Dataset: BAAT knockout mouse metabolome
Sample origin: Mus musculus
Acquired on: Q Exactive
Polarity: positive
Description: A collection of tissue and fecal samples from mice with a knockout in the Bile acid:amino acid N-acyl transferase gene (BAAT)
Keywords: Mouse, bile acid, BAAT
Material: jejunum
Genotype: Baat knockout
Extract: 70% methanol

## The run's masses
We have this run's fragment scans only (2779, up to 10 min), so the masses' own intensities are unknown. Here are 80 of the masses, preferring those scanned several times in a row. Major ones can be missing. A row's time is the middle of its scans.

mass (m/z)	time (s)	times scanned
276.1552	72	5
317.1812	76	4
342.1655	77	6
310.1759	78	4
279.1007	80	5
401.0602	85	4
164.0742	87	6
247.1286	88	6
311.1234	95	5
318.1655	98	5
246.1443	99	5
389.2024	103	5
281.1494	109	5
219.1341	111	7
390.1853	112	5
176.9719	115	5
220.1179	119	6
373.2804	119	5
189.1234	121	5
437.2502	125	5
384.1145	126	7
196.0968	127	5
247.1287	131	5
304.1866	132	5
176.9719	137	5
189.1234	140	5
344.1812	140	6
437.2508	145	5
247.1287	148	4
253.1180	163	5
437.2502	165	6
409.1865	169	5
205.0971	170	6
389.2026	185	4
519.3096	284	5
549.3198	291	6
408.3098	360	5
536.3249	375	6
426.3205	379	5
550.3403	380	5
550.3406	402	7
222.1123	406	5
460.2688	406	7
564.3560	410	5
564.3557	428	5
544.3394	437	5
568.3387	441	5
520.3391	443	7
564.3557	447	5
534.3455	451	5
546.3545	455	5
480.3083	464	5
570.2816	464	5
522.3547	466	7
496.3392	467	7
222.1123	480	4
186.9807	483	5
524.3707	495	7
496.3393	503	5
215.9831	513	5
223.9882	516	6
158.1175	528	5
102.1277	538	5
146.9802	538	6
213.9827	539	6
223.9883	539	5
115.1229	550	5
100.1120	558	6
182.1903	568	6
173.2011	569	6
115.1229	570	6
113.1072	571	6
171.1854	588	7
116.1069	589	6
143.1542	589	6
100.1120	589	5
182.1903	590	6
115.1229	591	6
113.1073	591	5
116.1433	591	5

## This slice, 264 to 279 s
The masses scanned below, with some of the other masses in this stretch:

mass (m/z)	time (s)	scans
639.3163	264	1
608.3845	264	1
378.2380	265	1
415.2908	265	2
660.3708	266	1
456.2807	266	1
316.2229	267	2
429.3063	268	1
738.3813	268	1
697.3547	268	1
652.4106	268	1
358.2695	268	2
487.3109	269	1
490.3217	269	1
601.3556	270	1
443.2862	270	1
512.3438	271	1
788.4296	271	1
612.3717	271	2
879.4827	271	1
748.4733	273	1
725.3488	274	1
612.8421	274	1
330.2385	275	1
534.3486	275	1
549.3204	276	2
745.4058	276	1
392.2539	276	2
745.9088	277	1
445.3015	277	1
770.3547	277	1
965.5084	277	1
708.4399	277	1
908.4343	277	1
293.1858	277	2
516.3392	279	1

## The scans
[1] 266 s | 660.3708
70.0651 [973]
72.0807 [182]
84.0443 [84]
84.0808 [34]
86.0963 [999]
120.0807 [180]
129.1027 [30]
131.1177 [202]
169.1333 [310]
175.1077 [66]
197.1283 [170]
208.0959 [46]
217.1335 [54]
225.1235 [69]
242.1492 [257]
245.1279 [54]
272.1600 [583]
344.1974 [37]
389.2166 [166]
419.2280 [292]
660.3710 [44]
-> Likely formula C32H49N7O8 ([M+H]+, ion C32H50N7O8+). Class: Polypeptides.
Peak assignments: 660.3710 = precursor; 419.2280 = C21H31N4O5+; 272.1600 = C12H22N3O4+; 245.1279 = C14H17N2O2+; 242.1492 = C11H20N3O3+; 225.1235 = C11H17N2O3+; 217.1335 = C13H17N2O+; 208.0959 = C11H14NO3+; 197.1283 = C10H17N2O2+; 175.1077 = C7H15N2O3+; 169.1333 = C9H17N2O+; 131.1177 = C6H15N2O+; 120.0807 = C8H10N+; 86.0963 = C5H12N+; 84.0443 = C4H6NO+; 72.0807 = C4H10N+; 70.0651 = C4H8N+
Candidates for C32H49N7O8 [M+H]+, with the chance of each: CC(C)CC(N)C(=O)NC(CCC(N)=O)C(=O)NC(Cc1ccccc1)C(=O)N1CCCC1C(=O)NC(C(=O)NCC(=O)O)C(C)C (in silico), p=15%; something else, p=85%

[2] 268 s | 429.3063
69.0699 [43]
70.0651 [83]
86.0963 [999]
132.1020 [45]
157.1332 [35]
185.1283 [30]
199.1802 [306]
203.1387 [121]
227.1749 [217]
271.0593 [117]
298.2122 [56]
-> Likely formula C21H40N4O5 ([M+H]+, ion C21H41N4O5+). Class: Polypeptides.
Peak assignments: 298.2122 = C15H28N3O3+; 227.1749 = C12H23N2O2+; 203.1387 = C9H19N2O3+; 199.1802 = C11H23N2O+; 132.1020 = C6H14NO2+; 86.0963 = C5H12N+; 70.0651 = C4H8N+; 69.0699 = C5H9+

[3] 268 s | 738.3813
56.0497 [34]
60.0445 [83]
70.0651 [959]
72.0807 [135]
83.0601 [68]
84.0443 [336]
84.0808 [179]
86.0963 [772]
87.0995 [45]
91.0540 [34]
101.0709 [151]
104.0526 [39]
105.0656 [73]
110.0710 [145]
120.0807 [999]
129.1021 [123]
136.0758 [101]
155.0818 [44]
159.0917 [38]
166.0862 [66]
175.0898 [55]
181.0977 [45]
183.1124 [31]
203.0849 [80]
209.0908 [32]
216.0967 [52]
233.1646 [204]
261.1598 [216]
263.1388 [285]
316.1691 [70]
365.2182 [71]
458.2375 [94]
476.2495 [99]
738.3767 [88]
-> Likely formula C37H51N7O9 ([M+H]+, ion C37H52N7O9+). Class: Carboxylic acids and derivatives.
Peak assignments: 738.3767 = precursor; 476.2495 = C23H34N5O6+; 458.2375 = C22H36NO9+; 365.2182 = C18H29N4O4+; 316.1691 = C22H22NO+; 263.1388 = C14H19N2O3+; 261.1598 = C15H21N2O2+; 233.1646 = C14H21N2O+; 203.0849 = C16H11+; 181.0977 = C9H13N2O2+; 166.0862 = C9H12NO2+; 155.0818 = C7H11N2O2+; 136.0758 = C8H10NO+; 129.1021 = C6H13N2O+; 120.0807 = C8H10N+; 110.0710 = C5H8N3+; 105.0656 = C3H9N2O2+; 101.0709 = C4H9N2O+; 86.0963 = C5H12N+; 84.0808 = C5H10N+; 84.0443 = C4H6NO+; 83.0601 = C4H7N2+; 72.0807 = C4H10N+; 70.0651 = C4H8N+; 60.0445 = C2H6NO+
Candidates for C37H51N7O9 [M+H]+, with the chance of each: CC(C)CC(NC(=O)C(N)Cc1ccccc1)C(=O)NC(CO)C(=O)NC(CCC(N)=O)C(=O)N1CCCC1C(=O)NC(Cc1ccccc1)C(=O)O (in silico), p=11%; something else, p=89%

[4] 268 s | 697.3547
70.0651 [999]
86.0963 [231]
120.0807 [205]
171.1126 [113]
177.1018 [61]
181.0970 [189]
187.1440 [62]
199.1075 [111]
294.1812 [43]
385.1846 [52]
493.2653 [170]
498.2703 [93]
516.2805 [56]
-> Likely formula C35H48N6O9 ([M+H]+, ion C35H49N6O9+). Class: Carboxylic acids and derivatives.
Peak assignments: 516.2805 = C26H38N5O6+; 493.2653 = C24H37N4O7+; 385.1846 = C19H29O8+; 294.1812 = C15H24N3O3+; 199.1075 = C9H15N2O3+; 187.1440 = C9H19N2O2+; 181.0970 = C9H13N2O2+; 177.1018 = C10H13N2O+; 171.1126 = C8H15N2O2+; 120.0807 = C8H10N+; 86.0963 = C5H12N+; 70.0651 = C4H8N+
Candidates for C35H48N6O9 [M+H]+, with the chance of each: CCC(C)C(NC(=O)C(NC(=O)C1CCCN1C(=O)C(Cc1ccccc1)NC(=O)CN)C(C)O)C(=O)NC(Cc1ccc(O)cc1)C(=O)O (in silico), p=19%; something else, p=81%

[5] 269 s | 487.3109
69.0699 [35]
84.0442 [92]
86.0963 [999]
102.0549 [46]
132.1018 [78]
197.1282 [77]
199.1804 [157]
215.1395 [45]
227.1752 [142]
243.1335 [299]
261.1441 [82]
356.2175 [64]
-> Likely formula C23H42N4O7 ([M+H]+, ion C23H43N4O7+).
Peak assignments: 356.2175 = C17H30N3O5+; 261.1441 = C11H21N2O5+; 243.1335 = C11H19N2O4+; 227.1752 = C12H23N2O2+; 215.1395 = C10H19N2O3+; 199.1804 = C11H23N2O+; 197.1282 = C10H17N2O2+; 132.1018 = C6H14NO2+; 102.0549 = C4H8NO2+; 86.0963 = C5H12N+; 84.0442 = C4H6NO+

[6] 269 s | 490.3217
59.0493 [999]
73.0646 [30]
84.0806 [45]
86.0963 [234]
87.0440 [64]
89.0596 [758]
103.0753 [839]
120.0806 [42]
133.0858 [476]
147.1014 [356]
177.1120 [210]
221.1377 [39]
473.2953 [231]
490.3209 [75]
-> The ion is C21H48NO11+. Class: Organooxygen compounds.
Peak assignments: 490.3209 = precursor; 473.2953 = C21H45O11+; 177.1120 = C8H17O4+; 147.1014 = C7H15O3+; 133.0858 = C6H13O3+; 103.0753 = C5H11O2+; 89.0596 = C4H9O2+; 87.0440 = C4H7O2+; 59.0493 = C3H7O+

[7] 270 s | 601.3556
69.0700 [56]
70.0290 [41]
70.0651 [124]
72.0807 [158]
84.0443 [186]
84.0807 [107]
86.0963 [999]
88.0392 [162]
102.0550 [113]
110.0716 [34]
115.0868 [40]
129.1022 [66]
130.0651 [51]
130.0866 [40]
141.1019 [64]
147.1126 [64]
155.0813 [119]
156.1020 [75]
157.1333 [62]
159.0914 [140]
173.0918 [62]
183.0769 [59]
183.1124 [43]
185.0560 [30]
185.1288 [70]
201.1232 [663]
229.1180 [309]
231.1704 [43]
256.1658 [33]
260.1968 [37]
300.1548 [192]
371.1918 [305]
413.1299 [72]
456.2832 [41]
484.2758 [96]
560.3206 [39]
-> Likely formula C27H48N6O9 ([M+H]+, ion C27H49N6O9+). Class: Carboxylic acids and derivatives.
Peak assignments: 484.2758 = C22H38N5O7+; 371.1918 = C16H27N4O6+; 300.1548 = C13H22N3O5+; 231.1704 = C11H23N2O3+; 229.1180 = C10H17N2O4+; 201.1232 = C9H17N2O3+; 185.1288 = C9H17N2O2+; 183.1124 = C9H15N2O2+; 183.0769 = C8H11N2O3+; 173.0918 = C7H13N2O3+; 159.0914 = C10H11N2+; 157.1333 = C8H17N2O+; 156.1020 = C8H14NO2+; 155.0813 = C7H11N2O2+; 147.1126 = C6H15N2O2+; 141.1019 = C7H13N2O+; 130.0651 = C9H8N+; 129.1022 = C6H13N2O+; 102.0550 = C4H8NO2+; 88.0392 = C3H6NO2+; 86.0963 = C5H12N+; 84.0807 = C5H10N+; 84.0443 = C4H6NO+; 72.0807 = C4H10N+; 70.0651 = C4H8N+; 70.0290 = C3H4NO+; 69.0700 = C5H9+

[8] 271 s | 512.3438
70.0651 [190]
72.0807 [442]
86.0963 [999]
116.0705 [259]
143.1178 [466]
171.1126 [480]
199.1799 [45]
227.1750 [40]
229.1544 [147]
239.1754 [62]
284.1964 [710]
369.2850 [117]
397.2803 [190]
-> Likely formula C25H45N5O6 ([M+H]+, ion C25H46N5O6+).
Peak assignments: 397.2803 = C20H37N4O4+; 369.2850 = C19H37N4O3+; 284.1964 = C14H26N3O3+; 239.1754 = C13H23N2O2+; 229.1544 = C11H21N2O3+; 227.1750 = C12H23N2O2+; 199.1799 = C11H23N2O+; 171.1126 = C8H15N2O2+; 143.1178 = C7H15N2O+; 116.0705 = C5H10NO2+; 86.0963 = C5H12N+; 72.0807 = C4H10N+; 70.0651 = C4H8N+

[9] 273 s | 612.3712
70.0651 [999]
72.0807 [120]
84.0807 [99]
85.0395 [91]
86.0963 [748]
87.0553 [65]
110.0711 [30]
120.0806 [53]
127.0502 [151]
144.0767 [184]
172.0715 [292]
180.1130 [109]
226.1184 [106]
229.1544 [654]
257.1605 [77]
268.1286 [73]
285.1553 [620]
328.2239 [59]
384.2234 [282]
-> Likely formula C28H49N7O8 ([M+H]+, ion C28H50N7O8+).
Peak assignments: 384.2234 = C17H30N5O5+; 285.1553 = C12H21N4O4+; 268.1286 = C12H18N3O4+; 257.1605 = C11H21N4O3+; 229.1544 = C11H21N2O3+; 226.1184 = C10H16N3O3+; 180.1130 = C9H14N3O+; 172.0715 = C6H10N3O3+; 144.0767 = C5H10N3O2+; 127.0502 = C5H7N2O2+; 120.0806 = C8H10N+; 87.0553 = C3H7N2O+; 86.0963 = C5H12N+; 85.0395 = C3H5N2O+; 84.0807 = C5H10N+; 72.0807 = C4H10N+; 70.0651 = C4H8N+

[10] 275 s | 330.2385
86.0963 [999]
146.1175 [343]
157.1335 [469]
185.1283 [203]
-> Likely formula C16H31N3O4 ([M+H]+, ion C16H32N3O4+). Class: Polypeptides.
Peak assignments: 185.1283 = C9H17N2O2+; 157.1335 = C8H17N2O+; 146.1175 = C7H16NO2+; 86.0963 = C5H12N+

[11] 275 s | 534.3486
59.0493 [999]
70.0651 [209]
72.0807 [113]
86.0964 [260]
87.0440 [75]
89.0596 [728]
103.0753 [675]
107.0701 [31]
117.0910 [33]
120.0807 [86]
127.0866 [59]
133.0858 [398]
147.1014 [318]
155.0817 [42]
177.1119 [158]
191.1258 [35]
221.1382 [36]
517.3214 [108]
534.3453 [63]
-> The ion is C23H52NO12+. Class: Organooxygen compounds.
Peak assignments: 534.3453 = precursor; 517.3214 = C23H49O12+; 177.1119 = C8H17O4+; 147.1014 = C7H15O3+; 133.0858 = C6H13O3+; 103.0753 = C5H11O2+; 89.0596 = C4H9O2+; 87.0440 = C4H7O2+; 59.0493 = C3H7O+

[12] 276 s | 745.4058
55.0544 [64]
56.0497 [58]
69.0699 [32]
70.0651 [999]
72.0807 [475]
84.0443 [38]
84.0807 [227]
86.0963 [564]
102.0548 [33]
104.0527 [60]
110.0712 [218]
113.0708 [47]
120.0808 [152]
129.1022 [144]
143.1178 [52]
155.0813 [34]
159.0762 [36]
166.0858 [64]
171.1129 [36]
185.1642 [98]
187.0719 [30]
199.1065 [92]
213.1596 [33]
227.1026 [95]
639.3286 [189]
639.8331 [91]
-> Small ions: 143.1178 C7H15N2O+, 129.1022 C6H13N2O+, 120.0808 C8H10N+, 110.0712 C5H8N3+, 86.0963 C5H12N+, 84.0807 C5H10N+, 72.0807 C4H10N+, 70.0651 C4H8N+, 56.0497 C3H6N+, 55.0544 C4H7+. Possible markers: 120.0808 (phenylalanine immonium), 110.0712 (histidine immonium), 86.0963 (leucine or isoleucine immonium).

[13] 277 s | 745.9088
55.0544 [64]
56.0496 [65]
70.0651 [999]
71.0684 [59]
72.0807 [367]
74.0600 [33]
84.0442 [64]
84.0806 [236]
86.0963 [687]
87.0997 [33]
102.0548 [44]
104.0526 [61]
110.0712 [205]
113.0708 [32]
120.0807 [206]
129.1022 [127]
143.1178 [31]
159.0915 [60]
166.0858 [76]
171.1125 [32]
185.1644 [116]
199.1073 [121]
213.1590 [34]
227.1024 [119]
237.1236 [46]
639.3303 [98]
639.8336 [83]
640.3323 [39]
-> Small ions: 159.0915 C10H11N2+, 129.1022 C6H13N2O+, 120.0807 C8H10N+, 110.0712 C5H8N3+, 86.0963 C5H12N+, 84.0806 C5H10N+, 84.0442 C4H6NO+, 72.0807 C4H10N+, 70.0651 C4H8N+, 56.0496 C3H6N+, 55.0544 C4H7+. Possible markers: 120.0807 (phenylalanine immonium), 110.0712 (histidine immonium), 86.0963 (leucine or isoleucine immonium).

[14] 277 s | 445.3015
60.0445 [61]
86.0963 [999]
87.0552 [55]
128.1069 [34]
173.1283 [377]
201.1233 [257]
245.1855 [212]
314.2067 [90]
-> Likely formula C21H40N4O6 ([M+H]+, ion C21H41N4O6+).
Peak assignments: 314.2067 = C15H28N3O4+; 245.1855 = C12H25N2O3+; 201.1233 = C9H17N2O3+; 173.1283 = C8H17N2O2+; 87.0552 = C3H7N2O+; 86.0963 = C5H12N+; 60.0445 = C2H6NO+

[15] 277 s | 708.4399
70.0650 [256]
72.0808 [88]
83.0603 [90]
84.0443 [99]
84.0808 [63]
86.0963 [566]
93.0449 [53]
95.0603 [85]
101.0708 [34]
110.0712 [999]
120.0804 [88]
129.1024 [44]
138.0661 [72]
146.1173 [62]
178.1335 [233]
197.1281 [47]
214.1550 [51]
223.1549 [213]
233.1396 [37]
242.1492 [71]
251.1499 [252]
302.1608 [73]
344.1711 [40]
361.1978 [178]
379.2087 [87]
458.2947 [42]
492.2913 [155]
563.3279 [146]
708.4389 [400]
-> Small ions: 146.1173 C7H16NO2+, 138.0661 C6H8N3O+, 120.0804 C8H10N+, 110.0712 C5H8N3+, 95.0603 C5H7N2+, 93.0449 C5H5N2+, 86.0963 C5H12N+, 84.0808 C5H10N+, 84.0443 C4H6NO+, 83.0603 C4H7N2+, 72.0808 C4H10N+, 70.0650 C4H8N+. Possible markers: 110.0712 (histidine immonium), 86.0963 (leucine or isoleucine immonium), 70.0650 (proline immonium).

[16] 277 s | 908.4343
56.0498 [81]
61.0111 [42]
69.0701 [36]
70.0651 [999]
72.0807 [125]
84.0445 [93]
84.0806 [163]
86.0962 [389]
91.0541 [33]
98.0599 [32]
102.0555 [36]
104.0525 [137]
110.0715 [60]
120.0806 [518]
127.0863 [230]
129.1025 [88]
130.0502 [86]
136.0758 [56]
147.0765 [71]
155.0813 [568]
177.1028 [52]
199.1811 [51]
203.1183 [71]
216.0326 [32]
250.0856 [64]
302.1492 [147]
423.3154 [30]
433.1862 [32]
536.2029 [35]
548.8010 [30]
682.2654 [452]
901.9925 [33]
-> Small ions: 155.0813 C7H11N2O2+, 147.0765 C5H11N2O3+, 136.0758 C8H10NO+, 130.0502 C5H8NO3+, 129.1025 C6H13N2O+, 127.0863 C6H11N2O+, 120.0806 C8H10N+, 110.0715 C5H8N3+, 86.0962 C5H12N+, 84.0806 C5H10N+, 84.0445 C4H6NO+, 72.0807 C4H10N+, 70.0651 C4H8N+, 56.0498 C3H6N+. Possible markers: 120.0806 (phenylalanine immonium), 86.0962 (leucine or isoleucine immonium), 84.0806 (lysine or pipecolate immonium).

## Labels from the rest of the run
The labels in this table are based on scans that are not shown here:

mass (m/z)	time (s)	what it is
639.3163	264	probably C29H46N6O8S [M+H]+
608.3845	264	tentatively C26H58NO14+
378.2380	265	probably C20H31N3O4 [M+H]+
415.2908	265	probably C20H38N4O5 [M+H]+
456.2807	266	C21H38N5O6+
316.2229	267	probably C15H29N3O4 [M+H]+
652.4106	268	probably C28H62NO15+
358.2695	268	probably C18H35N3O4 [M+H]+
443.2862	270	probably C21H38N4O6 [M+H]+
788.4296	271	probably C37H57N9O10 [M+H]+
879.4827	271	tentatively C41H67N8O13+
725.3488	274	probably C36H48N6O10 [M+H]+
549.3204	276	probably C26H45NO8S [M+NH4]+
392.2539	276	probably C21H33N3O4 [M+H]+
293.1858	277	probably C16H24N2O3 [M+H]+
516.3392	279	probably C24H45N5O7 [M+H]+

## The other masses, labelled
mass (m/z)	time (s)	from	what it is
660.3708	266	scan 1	probably C32H49N7O8 [M+H]+
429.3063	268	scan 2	probably C21H40N4O5 [M+H]+
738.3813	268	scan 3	probably C37H51N7O9 [M+H]+
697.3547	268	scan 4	probably C35H48N6O9 [M+H]+
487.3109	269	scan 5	probably C23H42N4O7 [M+H]+
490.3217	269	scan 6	C21H48NO11+, in a PEG-type series, so probably a contaminant
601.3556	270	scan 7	probably C27H48N6O9 [M+H]+
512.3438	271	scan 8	probably C25H45N5O6 [M+H]+
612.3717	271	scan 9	probably C28H49N7O8 [M+H]+
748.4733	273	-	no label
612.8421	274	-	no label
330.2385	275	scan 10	probably C16H31N3O4 [M+H]+
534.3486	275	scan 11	C23H52NO12+, in a PEG-type series, so probably a contaminant
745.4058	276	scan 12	no label
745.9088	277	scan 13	no label
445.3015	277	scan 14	probably C21H40N4O6 [M+H]+
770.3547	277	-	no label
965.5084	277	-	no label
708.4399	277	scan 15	no label
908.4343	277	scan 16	no label